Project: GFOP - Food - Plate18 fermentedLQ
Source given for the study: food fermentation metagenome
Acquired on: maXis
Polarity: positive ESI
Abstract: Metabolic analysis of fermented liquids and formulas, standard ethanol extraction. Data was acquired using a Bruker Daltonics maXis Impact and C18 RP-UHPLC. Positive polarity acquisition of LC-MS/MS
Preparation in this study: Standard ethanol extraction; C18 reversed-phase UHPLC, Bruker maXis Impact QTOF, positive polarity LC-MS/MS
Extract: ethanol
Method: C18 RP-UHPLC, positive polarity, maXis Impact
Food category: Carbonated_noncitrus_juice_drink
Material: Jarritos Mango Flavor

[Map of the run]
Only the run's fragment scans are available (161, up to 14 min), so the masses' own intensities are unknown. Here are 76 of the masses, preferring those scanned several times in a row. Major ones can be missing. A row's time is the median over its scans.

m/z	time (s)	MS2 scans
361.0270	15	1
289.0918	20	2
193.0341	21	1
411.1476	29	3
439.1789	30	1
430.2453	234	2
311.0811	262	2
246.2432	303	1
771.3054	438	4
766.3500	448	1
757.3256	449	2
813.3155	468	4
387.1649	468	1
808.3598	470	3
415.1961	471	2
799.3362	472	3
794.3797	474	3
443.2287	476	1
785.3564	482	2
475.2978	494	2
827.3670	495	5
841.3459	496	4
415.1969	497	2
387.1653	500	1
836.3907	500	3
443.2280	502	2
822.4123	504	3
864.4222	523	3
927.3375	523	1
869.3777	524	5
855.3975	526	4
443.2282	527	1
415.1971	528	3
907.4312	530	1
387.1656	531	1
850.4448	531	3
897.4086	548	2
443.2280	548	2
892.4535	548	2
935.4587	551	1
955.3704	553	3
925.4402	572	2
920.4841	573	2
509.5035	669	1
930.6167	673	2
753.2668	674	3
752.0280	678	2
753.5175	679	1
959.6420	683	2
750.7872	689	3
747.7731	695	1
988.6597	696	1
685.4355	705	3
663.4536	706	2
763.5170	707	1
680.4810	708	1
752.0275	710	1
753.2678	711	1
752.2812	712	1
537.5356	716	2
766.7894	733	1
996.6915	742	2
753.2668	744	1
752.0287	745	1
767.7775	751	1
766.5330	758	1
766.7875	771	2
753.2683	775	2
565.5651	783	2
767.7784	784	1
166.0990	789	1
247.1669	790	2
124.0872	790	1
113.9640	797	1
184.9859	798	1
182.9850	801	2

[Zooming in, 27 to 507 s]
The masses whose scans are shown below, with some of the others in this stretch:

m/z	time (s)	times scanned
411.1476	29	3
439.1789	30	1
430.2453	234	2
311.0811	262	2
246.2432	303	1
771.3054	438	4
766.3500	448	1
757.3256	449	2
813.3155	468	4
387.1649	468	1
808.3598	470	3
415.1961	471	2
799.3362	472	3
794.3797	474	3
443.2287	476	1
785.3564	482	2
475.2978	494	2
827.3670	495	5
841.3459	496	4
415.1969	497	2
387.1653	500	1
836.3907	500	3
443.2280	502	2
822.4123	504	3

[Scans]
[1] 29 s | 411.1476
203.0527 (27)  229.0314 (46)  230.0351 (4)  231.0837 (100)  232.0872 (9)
Neutral losses: C6H12O6 to 231.0837. Formula candidates: C21H23N4O3S+, score 0.13.

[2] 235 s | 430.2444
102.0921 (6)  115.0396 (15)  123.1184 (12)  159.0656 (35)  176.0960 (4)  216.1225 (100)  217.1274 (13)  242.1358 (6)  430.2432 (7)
Likely COC(=O)CCC(=O)OCCN1C(C)(C)CC(OC(=O)CCC(=O)OC)CC1(C)C (C21H35NO8, [M+H]+). Class: Carboxylic acids and derivatives.
Structure candidates for C21H35NO8 [M+H]+, most likely first: COC(=O)CCC(=O)OCCN1C(C)(C)CC(OC(=O)CCC(=O)OC)CC1(C)C 78%; not listed 22%
Peak formulas, by exact mass: 102.0921: C5H12NO+; 115.0396: C5H7O3+ (*C(=O)CCC(=O)OC); 159.0656: C7H11O4+ (*CCOC(=O)CCC(=O)OC); 216.1225: C10H18NO4+; 430.2432: precursor

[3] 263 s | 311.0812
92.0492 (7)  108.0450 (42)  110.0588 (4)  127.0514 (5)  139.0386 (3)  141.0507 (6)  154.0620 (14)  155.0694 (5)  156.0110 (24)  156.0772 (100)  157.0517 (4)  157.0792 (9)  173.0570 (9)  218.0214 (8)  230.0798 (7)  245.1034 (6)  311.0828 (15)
Likely Sulfadimethoxine, COc1cc(NS(=O)(=O)c2ccc(N)cc2)nc(OC)n1 (C12H14N4O4S, [M+H]+). Class: Benzene and substituted derivatives.
Structure candidates for C12H14N4O4S [M+H]+, most likely first: Sulfadimethoxine, COc1cc(NS(=O)(=O)c2ccc(N)cc2)nc(OC)n1 78%; sulphamoprine, COc1cc(OC)nc(NS(=O)(=O)c2ccc(N)cc2)n1 9%; Sulfadoxine, COc1ncnc(NS(=O)(=O)c2ccc(N)cc2)c1OC 5%; not listed 8%
Peak formulas, by exact mass: 92.0492: C6H6N+ (*c1ccc(N)cc1); 108.0450: C6H6NO+; 154.0620: C6H8N3O2+ (*Nc1cc(OC)nc(OC)n1); 155.0694: C8H11O3+; 156.0110: C6H6NO2S+ (*S(=O)(=O)c1ccc(N)cc1); 156.0772: C6H10N3O2+ (*Nc1cc(OC)nc(OC)n1); 245.1034: C12H13N4O2+ (loss of H2O2S); 311.0828: precursor

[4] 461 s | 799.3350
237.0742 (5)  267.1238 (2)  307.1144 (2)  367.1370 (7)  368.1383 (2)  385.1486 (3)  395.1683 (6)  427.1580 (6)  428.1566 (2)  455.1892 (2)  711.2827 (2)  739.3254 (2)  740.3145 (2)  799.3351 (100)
Best ion formula, uncertain: C36H56NaO18+.
Peak formulas, by exact mass: 267.1238: C14H19O5+; 307.1144: C14H20NaO6+; 799.3351: precursor

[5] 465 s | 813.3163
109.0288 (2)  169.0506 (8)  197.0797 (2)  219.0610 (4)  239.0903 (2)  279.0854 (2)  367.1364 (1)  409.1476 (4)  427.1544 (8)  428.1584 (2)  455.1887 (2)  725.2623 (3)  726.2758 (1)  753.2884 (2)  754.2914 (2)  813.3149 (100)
Likely formula C36H54O19 ([M+Na]+, ion C36H54NaO19+). Class: Organooxygen compounds. A better scan would help confirm this.
Peak formulas, by exact mass: 109.0288: C6H5O2+; 169.0506: C8H9O4+; 726.2758: C34H46O17+•; 813.3149: precursor

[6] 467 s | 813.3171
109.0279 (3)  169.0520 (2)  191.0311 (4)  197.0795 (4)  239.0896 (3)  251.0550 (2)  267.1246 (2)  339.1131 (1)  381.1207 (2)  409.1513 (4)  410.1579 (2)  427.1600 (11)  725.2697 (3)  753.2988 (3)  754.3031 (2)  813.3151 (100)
Likely formula C36H54O19 ([M+Na]+, ion C36H54NaO19+). Class: Organooxygen compounds.
Peak formulas, by exact mass: 109.0279: C6H5O2+; 191.0311: C8H8NaO4+; 197.0795: C8H14NaO4+; 239.0896: C10H16NaO5+; 251.0550: C12H11O6+; 409.1513: C20H25O9+; 410.1579: C20H26O9+•; 725.2697: C34H45O17+; 813.3151: precursor

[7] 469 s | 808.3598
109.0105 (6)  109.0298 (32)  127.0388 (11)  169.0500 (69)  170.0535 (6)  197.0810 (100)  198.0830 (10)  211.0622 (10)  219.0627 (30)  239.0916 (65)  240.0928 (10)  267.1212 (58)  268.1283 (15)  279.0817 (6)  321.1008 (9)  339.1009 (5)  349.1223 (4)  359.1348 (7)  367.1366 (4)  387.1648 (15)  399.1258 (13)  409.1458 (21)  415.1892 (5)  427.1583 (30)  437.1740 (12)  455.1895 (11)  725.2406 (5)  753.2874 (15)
Appears at about the same time as scan 5, and together they fit one molecule, C36H54O19, as [M+Na]+ there and [M+NH4]+ here. So this ion is probably C36H58NO19+.
Peak formulas, by exact mass: 127.0388: C6H7O3+; 169.0500: C8H9O4+; 197.0810: C10H13O4+; 239.0916: C12H15O5+; 267.1212: C14H19O5+; 279.0817: C21H11O+; 321.1008: C9H21O12+; 339.1009: C23H15O3+; 349.1223: C25H17O2+; 359.1348: C16H23O9+; 367.1366: C18H23O8+; 387.1648: C18H27O9+; 399.1258: C28H17NO2+•; 415.1892: C27H27O4+; 427.1583: C20H27O10+; 437.1740: C29H25O4+; 455.1895: C22H31O10+

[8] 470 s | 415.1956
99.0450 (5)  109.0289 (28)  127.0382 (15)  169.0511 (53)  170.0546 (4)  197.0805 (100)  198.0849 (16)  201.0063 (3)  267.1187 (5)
Best ion formula, uncertain: C20H31O9+.
Peak formulas, by exact mass: 99.0450: C5H7O2+; 109.0289: C6H5O2+; 127.0382: C6H7O3+; 197.0805: C10H13O4+

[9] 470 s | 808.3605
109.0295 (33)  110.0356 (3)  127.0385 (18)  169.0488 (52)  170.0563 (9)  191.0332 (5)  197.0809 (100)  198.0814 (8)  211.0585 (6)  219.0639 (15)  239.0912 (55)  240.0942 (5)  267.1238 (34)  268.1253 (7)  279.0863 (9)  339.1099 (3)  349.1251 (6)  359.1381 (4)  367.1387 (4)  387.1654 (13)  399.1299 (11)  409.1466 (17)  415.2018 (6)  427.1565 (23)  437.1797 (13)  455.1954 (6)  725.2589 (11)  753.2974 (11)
Appears at about the same time as scan 5, and the two masses fit one molecule, C36H54O19, as [M+Na]+ there and [M+NH4]+ here. That would make the ion C36H58NO19+.
Peak formulas, by exact mass: 127.0385: C6H7O3+; 169.0488: C8H9O4+; 191.0332: C10H7O4+; 197.0809: C10H13O4+; 219.0639: C12H11O4+; 239.0912: C12H15O5+; 267.1238: C14H19O5+; 279.0863: C14H15O6+; 367.1387: C18H23O8+; 387.1654: C18H27O9+; 399.1299: C18H23O10+; 437.1797: C22H29O9+

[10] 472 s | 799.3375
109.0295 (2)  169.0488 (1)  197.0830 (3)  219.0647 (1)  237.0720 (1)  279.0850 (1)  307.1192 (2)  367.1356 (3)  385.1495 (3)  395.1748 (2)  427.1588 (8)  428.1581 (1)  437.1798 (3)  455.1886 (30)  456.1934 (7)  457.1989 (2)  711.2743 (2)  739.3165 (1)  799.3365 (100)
[M+Na]+ of C36H56O18; a weak lead is CC(=O)OCC1OC(OC2(COC(C)=O)OC(COC(=O)C(C)C)C(OC(=O)C(C)C)C2OC(=O)C(C)C)C(O)C(OC(=O)C(C)C)C1OC(=O)C(C)C or something close to it. Class: Organooxygen compounds.
Peak formulas, by exact mass: 219.0647: C12H11O4+; 307.1192: C16H19O6+; 367.1356: C16H24NaO8+; 799.3365: precursor

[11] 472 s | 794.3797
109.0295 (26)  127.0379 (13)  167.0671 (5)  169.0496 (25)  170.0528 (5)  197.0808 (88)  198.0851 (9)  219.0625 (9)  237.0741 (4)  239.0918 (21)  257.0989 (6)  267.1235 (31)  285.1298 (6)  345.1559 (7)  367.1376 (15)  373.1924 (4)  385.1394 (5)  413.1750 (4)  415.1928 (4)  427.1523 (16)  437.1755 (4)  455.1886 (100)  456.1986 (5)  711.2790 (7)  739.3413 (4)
Appears at about the same time as scan 10, and together they fit one molecule, C36H56O18, as [M+Na]+ there and [M+NH4]+ here. [M+NH4]+ of C36H56O18; a weak lead is CC(=O)OCC1OC(OC2(COC(C)=O)OC(COC(=O)C(C)C)C(OC(=O)C(C)C)C2OC(=O)C(C)C)C(O)C(OC(=O)C(C)C)C1OC(=O)C(C)C or something close to it. This ion alone may not settle the call.
Peak formulas, by exact mass: 127.0379: C6H7O3+; 169.0496: C8H9O4+; 197.0808: C10H13O4+; 237.0741: C12H13O5+; 239.0918: C12H15O5+; 267.1235: C14H19O5+; 345.1559: C16H25O8+; 367.1376: C18H23O8+; 413.1750: C27H25O4+; 427.1523: C27H23O5+; 455.1886: C22H31O10+

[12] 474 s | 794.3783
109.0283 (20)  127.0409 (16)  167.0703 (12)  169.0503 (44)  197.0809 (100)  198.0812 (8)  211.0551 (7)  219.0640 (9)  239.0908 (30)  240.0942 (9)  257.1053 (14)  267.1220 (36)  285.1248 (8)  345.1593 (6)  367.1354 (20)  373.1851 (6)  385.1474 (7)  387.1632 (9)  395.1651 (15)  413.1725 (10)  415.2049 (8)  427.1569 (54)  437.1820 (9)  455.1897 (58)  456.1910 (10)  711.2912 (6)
Appears at about the same time as scan 10, and the two masses fit one molecule, C36H56O18, as [M+Na]+ there and [M+NH4]+ here. That would make the ion C36H60NO18+.
Peak formulas, by exact mass: 109.0283: C6H5O2+; 167.0703: C9H11O3+; 169.0503: C8H9O4+; 197.0809: C10H13O4+; 219.0640: C12H11O4+; 239.0908: C12H15O5+; 257.1053: C15H15NO3+•; 267.1220: C14H19O5+; 367.1354: C28H17N+•; 373.1851: C18H29O8+; 385.1474: C18H25O9+; 387.1632: C18H27O9+; 395.1651: C27H23O3+; 413.1725: C27H25O4+; 415.2049: C31H27O+; 437.1820: C22H29O9+; 455.1897: C22H31O10+

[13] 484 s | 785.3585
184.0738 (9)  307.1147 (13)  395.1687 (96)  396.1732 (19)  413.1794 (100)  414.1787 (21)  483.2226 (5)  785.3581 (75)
Likely formula C36H58O17 ([M+Na]+, ion C36H58NaO17+).
Structure candidates for C36H58O17 [M+Na]+, most likely first: CC(C)C(=O)OCC1(OC2OC(CO)C(OC(=O)C(C)C)C(OC(=O)C(C)C)C2OC(=O)C(C)C)OC(CO)C(OC(=O)C(C)C)C1OC(=O)C(C)C 27%; CCCC(=O)OCC1(OC2OC(CO)C(OC(=O)CCC)C(OC(=O)CCC)C2OC(=O)CCC)OC(CO)C(OC(=O)CCC)C1OC(=O)CCC 12%; CC(C)C(=O)OCC1OC(OC2(COC(=O)C(C)C)OC(COC(=O)C(C)C)C(O)C2OC(=O)C(C)C)C(OC(=O)C(C)C)C(OC(=O)C(C)C)C1O (in silico) 3%; not listed 58%
Peak formulas, by exact mass: 307.1147: C14H20NaO6+; 785.3581: precursor

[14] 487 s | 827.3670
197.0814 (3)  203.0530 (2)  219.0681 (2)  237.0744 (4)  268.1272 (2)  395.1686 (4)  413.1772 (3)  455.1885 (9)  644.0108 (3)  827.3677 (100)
Likely formula C38H60O18 ([M+Na]+, ion C38H60NaO18+).
Structure candidates for C38H60O18 [M+Na]+, most likely first: CCCC(=O)OCC1OC(COC(=O)CCC)(OC2OC(CO)C(OC(=O)CCC)C(OC(=O)CCC)C2OC(=O)CCC)C(OC(C)=O)C1OC(=O)CCC 23%; CC(=O)OCC1OC(OC2(CO)OC(COC(=O)C(C)C)C(OC(=O)C(C)C)C2OC(=O)C(C)C)C(OC(=O)C(C)C)C(OC(=O)C(C)C)C1OC(=O)C(C)C (in silico) 7%; not listed 70%
Peak formulas, by exact mass: 197.0814: C10H13O4+; 203.0530: C6H12NaO6+; 827.3677: precursor

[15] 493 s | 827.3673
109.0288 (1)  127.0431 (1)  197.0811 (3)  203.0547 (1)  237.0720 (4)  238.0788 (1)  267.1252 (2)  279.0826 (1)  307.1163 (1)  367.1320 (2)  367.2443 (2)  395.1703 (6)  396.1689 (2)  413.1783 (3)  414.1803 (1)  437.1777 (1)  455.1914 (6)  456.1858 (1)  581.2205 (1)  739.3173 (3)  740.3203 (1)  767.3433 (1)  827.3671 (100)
Best ion formula, uncertain: C38H60NaO18+. A better scan would help confirm this.
Structure candidates for C38H60O18 [M+Na]+, most likely first: CCCC(=O)OCC1OC(COC(=O)CCC)(OC2OC(CO)C(OC(=O)CCC)C(OC(=O)CCC)C2OC(=O)CCC)C(OC(C)=O)C1OC(=O)CCC 15%; CC(=O)OCC1OC(OC2(CO)OC(COC(=O)C(C)C)C(OC(=O)C(C)C)C2OC(=O)C(C)C)C(OC(=O)C(C)C)C(OC(=O)C(C)C)C1OC(=O)C(C)C (in silico) 5%; not listed 80%
Peak formulas, by exact mass: 109.0288: C6H5O2+; 197.0811: C10H13O4+; 203.0547: C8H11O6+; 237.0720: C10H14NaO5+; 238.0788: C19H10+•; 279.0826: C12H16NaO6+; 767.3433: C36H56NaO16+ (loss of C2H4O2); 827.3671: precursor

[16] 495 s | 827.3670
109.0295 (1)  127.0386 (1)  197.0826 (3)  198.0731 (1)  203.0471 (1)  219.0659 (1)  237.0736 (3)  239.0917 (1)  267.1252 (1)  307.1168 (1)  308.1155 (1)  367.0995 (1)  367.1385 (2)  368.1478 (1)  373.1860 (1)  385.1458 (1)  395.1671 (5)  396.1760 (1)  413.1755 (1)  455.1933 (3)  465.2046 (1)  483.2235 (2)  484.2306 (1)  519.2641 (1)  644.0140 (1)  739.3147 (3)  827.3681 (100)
Best ion formula, uncertain: C38H60NaO18+. A better scan would help confirm this.
Structure candidates for C38H60O18 [M+Na]+, most likely first: CCCC(=O)OCC1OC(COC(=O)CCC)(OC2OC(CO)C(OC(=O)CCC)C(OC(=O)CCC)C2OC(=O)CCC)C(OC(C)=O)C1OC(=O)CCC 15%; CC(=O)OCC1OC(OC2(CO)OC(COC(=O)C(C)C)C(OC(=O)C(C)C)C2OC(=O)C(C)C)C(OC(=O)C(C)C)C(OC(=O)C(C)C)C1OC(=O)C(C)C (in silico) 5%; not listed 80%
Peak formulas, by exact mass: 109.0295: C6H5O2+; 127.0386: C6H7O3+; 203.0471: C13H8NaO+; 219.0659: C12H11O4+; 237.0736: C10H14NaO5+; 239.0917: C12H15O5+; 367.0995: C15H20NaO9+; 368.1478: C18H24O8+•; 373.1860: C18H29O8+; 395.1671: C18H28NaO8+; 455.1933: C22H31O10+; 483.2235: C24H35O10+; 519.2641: C21H43O14+; 827.3681: precursor

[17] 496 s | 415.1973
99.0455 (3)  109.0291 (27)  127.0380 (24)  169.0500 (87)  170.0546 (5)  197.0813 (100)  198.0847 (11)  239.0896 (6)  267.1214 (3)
Best ion formula, uncertain: C20H31O9+.
Peak formulas, by exact mass: 109.0291: C6H5O2+; 127.0380: C6H7O3+; 169.0500: C8H9O4+; 197.0813: C10H13O4+

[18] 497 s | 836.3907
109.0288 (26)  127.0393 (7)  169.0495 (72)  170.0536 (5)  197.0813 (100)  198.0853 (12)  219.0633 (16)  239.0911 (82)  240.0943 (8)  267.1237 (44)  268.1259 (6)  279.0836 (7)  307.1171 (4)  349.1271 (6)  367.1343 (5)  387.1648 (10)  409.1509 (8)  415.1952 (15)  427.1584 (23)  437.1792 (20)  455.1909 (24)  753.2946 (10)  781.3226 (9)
[M+NH4]+ of C38H58O19; a weak lead is CC(=O)OCC1(OC2OC(COC(=O)C(C)C)C(OC(=O)C(C)C)C(OC(=O)C(C)C)C2OC(=O)C(C)C)OC(COC(=O)C(C)C)C(OC(C)=O)C1OC(C)=O or something close to it. Class: Organooxygen compounds.
Peak formulas, by exact mass: 109.0288: C6H5O2+; 127.0393: C6H7O3+; 169.0495: C8H9O4+; 197.0813: C10H13O4+; 239.0911: C12H15O5+; 267.1237: C14H19O5+; 307.1171: C16H19O6+; 349.1271: C18H21O7+; 367.1343: C25H19O3+; 387.1648: C18H27O9+; 409.1509: C20H25O9+; 415.1952: C20H31O9+; 427.1584: C20H27O10+; 437.1792: C22H29O9+; 455.1909: C22H31O10+

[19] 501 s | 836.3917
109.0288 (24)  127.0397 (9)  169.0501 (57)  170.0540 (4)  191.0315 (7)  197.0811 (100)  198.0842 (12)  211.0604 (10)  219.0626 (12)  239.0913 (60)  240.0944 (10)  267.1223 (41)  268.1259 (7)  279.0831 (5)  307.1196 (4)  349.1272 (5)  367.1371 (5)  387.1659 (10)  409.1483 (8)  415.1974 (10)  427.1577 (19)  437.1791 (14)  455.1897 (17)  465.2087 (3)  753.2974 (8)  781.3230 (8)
[M+NH4]+ of C38H58O19; a weak lead is CC(=O)OCC1(OC2OC(COC(=O)C(C)C)C(OC(=O)C(C)C)C(OC(=O)C(C)C)C2OC(=O)C(C)C)OC(COC(=O)C(C)C)C(OC(C)=O)C1OC(C)=O or something close to it. Class: Organooxygen compounds.
Peak formulas, by exact mass: 109.0288: C6H5O2+; 127.0397: C6H7O3+; 169.0501: C8H9O4+; 197.0811: C10H13O4+; 211.0604: C10H11O5+; 239.0913: C12H15O5+; 267.1223: C14H19O5+; 349.1272: C18H21O7+; 367.1371: C18H23O8+; 387.1659: C18H27O9+; 409.1483: C20H25O9+; 415.1974: C20H31O9+; 427.1577: C20H27O10+; 437.1791: C22H29O9+; 455.1897: C22H31O10+

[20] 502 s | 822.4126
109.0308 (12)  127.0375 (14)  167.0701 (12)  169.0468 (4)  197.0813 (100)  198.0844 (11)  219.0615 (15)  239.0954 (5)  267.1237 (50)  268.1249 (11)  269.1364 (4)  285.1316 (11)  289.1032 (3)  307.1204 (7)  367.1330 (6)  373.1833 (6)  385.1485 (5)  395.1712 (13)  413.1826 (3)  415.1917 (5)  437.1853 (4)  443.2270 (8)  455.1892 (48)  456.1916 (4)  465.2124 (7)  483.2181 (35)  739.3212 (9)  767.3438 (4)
Best ion formula, uncertain: C38H64NO18+.
Peak formulas, by exact mass: 167.0701: C9H11O3+; 197.0813: C10H13O4+; 267.1237: C14H19O5+; 285.1316: C14H21O6+; 367.1330: C25H19O3+; 385.1485: C18H25O9+; 395.1712: C20H27O8+; 415.1917: C27H27O4+; 437.1853: C15H33O14+; 443.2270: C22H35O9+; 455.1892: C22H31O10+; 465.2124: C24H33O9+

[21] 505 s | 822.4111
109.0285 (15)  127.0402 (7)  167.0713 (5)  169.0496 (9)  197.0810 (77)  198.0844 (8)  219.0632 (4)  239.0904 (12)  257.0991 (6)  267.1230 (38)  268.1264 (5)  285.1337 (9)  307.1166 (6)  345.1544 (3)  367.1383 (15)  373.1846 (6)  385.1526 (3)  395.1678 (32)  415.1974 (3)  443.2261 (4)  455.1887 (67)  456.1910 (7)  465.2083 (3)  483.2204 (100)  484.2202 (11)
Best ion formula, uncertain: C38H64NO18+.
Peak formulas, by exact mass: 109.0285: C6H5O2+; 167.0713: C9H11O3+; 169.0496: C8H9O4+; 197.0810: C10H13O4+; 239.0904: C12H15O5+; 267.1230: C14H19O5+; 285.1337: C14H21O6+; 307.1166: C16H19O6+; 367.1383: C18H23O8+; 373.1846: C18H29O8+; 455.1887: C22H31O10+; 483.2204: C24H35O10+; 484.2202: C23H34NO10+

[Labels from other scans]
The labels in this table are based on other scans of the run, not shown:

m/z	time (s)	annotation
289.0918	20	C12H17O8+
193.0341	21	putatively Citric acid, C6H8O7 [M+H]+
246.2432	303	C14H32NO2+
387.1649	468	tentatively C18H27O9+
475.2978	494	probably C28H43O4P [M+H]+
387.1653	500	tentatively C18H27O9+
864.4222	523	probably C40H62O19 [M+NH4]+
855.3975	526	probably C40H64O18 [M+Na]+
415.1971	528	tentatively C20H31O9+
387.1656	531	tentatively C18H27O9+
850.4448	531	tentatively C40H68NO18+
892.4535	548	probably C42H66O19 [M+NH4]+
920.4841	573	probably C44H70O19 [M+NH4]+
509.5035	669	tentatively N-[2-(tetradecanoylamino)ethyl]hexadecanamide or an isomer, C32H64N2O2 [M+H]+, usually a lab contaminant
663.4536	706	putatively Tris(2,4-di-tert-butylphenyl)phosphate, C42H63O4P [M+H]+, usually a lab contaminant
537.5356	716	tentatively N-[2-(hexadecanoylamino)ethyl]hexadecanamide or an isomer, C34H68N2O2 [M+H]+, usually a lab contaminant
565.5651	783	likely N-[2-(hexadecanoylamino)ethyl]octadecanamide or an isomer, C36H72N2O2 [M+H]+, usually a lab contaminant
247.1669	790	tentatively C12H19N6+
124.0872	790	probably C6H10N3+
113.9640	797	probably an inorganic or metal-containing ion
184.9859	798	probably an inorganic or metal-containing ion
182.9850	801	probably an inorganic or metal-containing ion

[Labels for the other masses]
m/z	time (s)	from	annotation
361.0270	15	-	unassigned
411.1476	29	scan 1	unassigned
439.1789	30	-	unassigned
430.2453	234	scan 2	likely COC(=O)CCC(=O)OCCN1C(C)(C)CC(OC(=O)CCC(=O)OC)CC1(C)C, C21H35NO8 [M+H]+, usually a lab contaminant
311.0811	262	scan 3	likely Sulfadimethoxine, C12H14N4O4S [M+H]+, often an added standard
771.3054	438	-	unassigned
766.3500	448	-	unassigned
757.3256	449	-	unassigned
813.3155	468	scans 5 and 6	probably C36H54O19 [M+Na]+
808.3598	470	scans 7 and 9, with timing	probably [M+NH4]+ of the molecule that gives 813.3155 (C36H54O19)
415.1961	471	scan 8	tentatively C20H31O9+
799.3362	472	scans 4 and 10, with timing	probably [M+Na]+ of the molecule that gives 794.3797 (C36H56O18)
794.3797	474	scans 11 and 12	tentatively CC(=O)OCC1OC(OC2(COC(C)=O)OC(COC(=O)C(C)C)C(OC(=O)C(C)C)C2OC(=O)C(C)C)C(O)C(OC(=O)C(C)C)C1OC(=O)C(C)C or an isomer, C36H56O18 [M+NH4]+
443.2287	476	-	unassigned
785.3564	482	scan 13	probably C36H58O17 [M+Na]+
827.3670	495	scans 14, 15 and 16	probably C38H60O18 [M+Na]+
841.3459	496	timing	probably [M+Na]+ of the molecule that gives 836.3907 (C38H58O19)
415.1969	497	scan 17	tentatively C20H31O9+
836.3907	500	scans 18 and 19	tentatively CC(=O)OCC1(OC2OC(COC(=O)C(C)C)C(OC(=O)C(C)C)C(OC(=O)C(C)C)C2OC(=O)C(C)C)OC(COC(=O)C(C)C)C(OC(C)=O)C1OC(C)=O or an isomer, C38H58O19 [M+NH4]+
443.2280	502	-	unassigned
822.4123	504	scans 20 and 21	tentatively C38H64NO18+
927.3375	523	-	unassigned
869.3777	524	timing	probably [M+Na]+ of the molecule that gives 864.4222 (C40H62O19)
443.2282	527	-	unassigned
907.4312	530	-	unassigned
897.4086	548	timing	probably [M+Na]+ of the molecule that gives 892.4535 (C42H66O19)
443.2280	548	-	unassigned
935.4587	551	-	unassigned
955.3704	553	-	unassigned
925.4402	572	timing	probably [M+Na]+ of the molecule that gives 920.4841 (C44H70O19)
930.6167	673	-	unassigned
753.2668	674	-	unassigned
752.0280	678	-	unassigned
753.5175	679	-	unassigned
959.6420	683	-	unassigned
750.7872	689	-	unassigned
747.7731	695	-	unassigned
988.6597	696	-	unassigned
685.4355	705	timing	probably [M+Na]+ of the molecule that gives 663.4536 (putatively Tris(2,4-di-tert-butylphenyl)phosphate), usually a lab contaminant
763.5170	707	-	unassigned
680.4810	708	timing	probably [M+NH4]+ of the molecule that gives 663.4536 (putatively Tris(2,4-di-tert-butylphenyl)phosphate), usually a lab contaminant
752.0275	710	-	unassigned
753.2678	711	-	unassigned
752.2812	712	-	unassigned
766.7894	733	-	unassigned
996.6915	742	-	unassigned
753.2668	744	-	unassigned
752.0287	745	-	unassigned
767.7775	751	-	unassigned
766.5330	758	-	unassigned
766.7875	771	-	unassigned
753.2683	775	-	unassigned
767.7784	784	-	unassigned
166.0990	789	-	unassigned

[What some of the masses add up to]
- At 468 s, 2 masses probably come from one molecule, C36H54O19: 813.3155 [M+Na]+ and 808.3598 [M+NH4]+.
- At 474 s, 2 masses probably come from one molecule, tentatively CC(=O)OCC1OC(OC2(COC(C)=O)OC(COC(=O)C(C)C)C(OC(=O)C(C)C)C2OC(=O)C(C)C)C(O)C(OC(=O)C(C)C)C1OC(=O)C(C)C or an isomer (C36H56O18): 794.3797 [M+NH4]+ and 799.3362 [M+Na]+.
- At 500 s, 2 masses probably come from one molecule, tentatively CC(=O)OCC1(OC2OC(COC(=O)C(C)C)C(OC(=O)C(C)C)C(OC(=O)C(C)C)C2OC(=O)C(C)C)OC(COC(=O)C(C)C)C(OC(C)=O)C1OC(C)=O or an isomer (C38H58O19): 836.3907 [M+NH4]+ and 841.3459 [M+Na]+.
- At 523 s, 2 masses probably come from one molecule, C40H62O19: 864.4222 [M+NH4]+ and 869.3777 [M+Na]+.
- At 548 s, 2 masses probably come from one molecule, C42H66O19: 892.4535 [M+NH4]+ and 897.4086 [M+Na]+.
- At 573 s, 2 masses probably come from one molecule, C44H70O19: 920.4841 [M+NH4]+ and 925.4402 [M+Na]+.
- At 706 s, 3 masses probably come from one molecule, putatively Tris(2,4-di-tert-butylphenyl)phosphate (C42H63O4P), usually a lab contaminant: 663.4536 [M+H]+, 685.4355 [M+Na]+ and 680.4810 [M+NH4]+.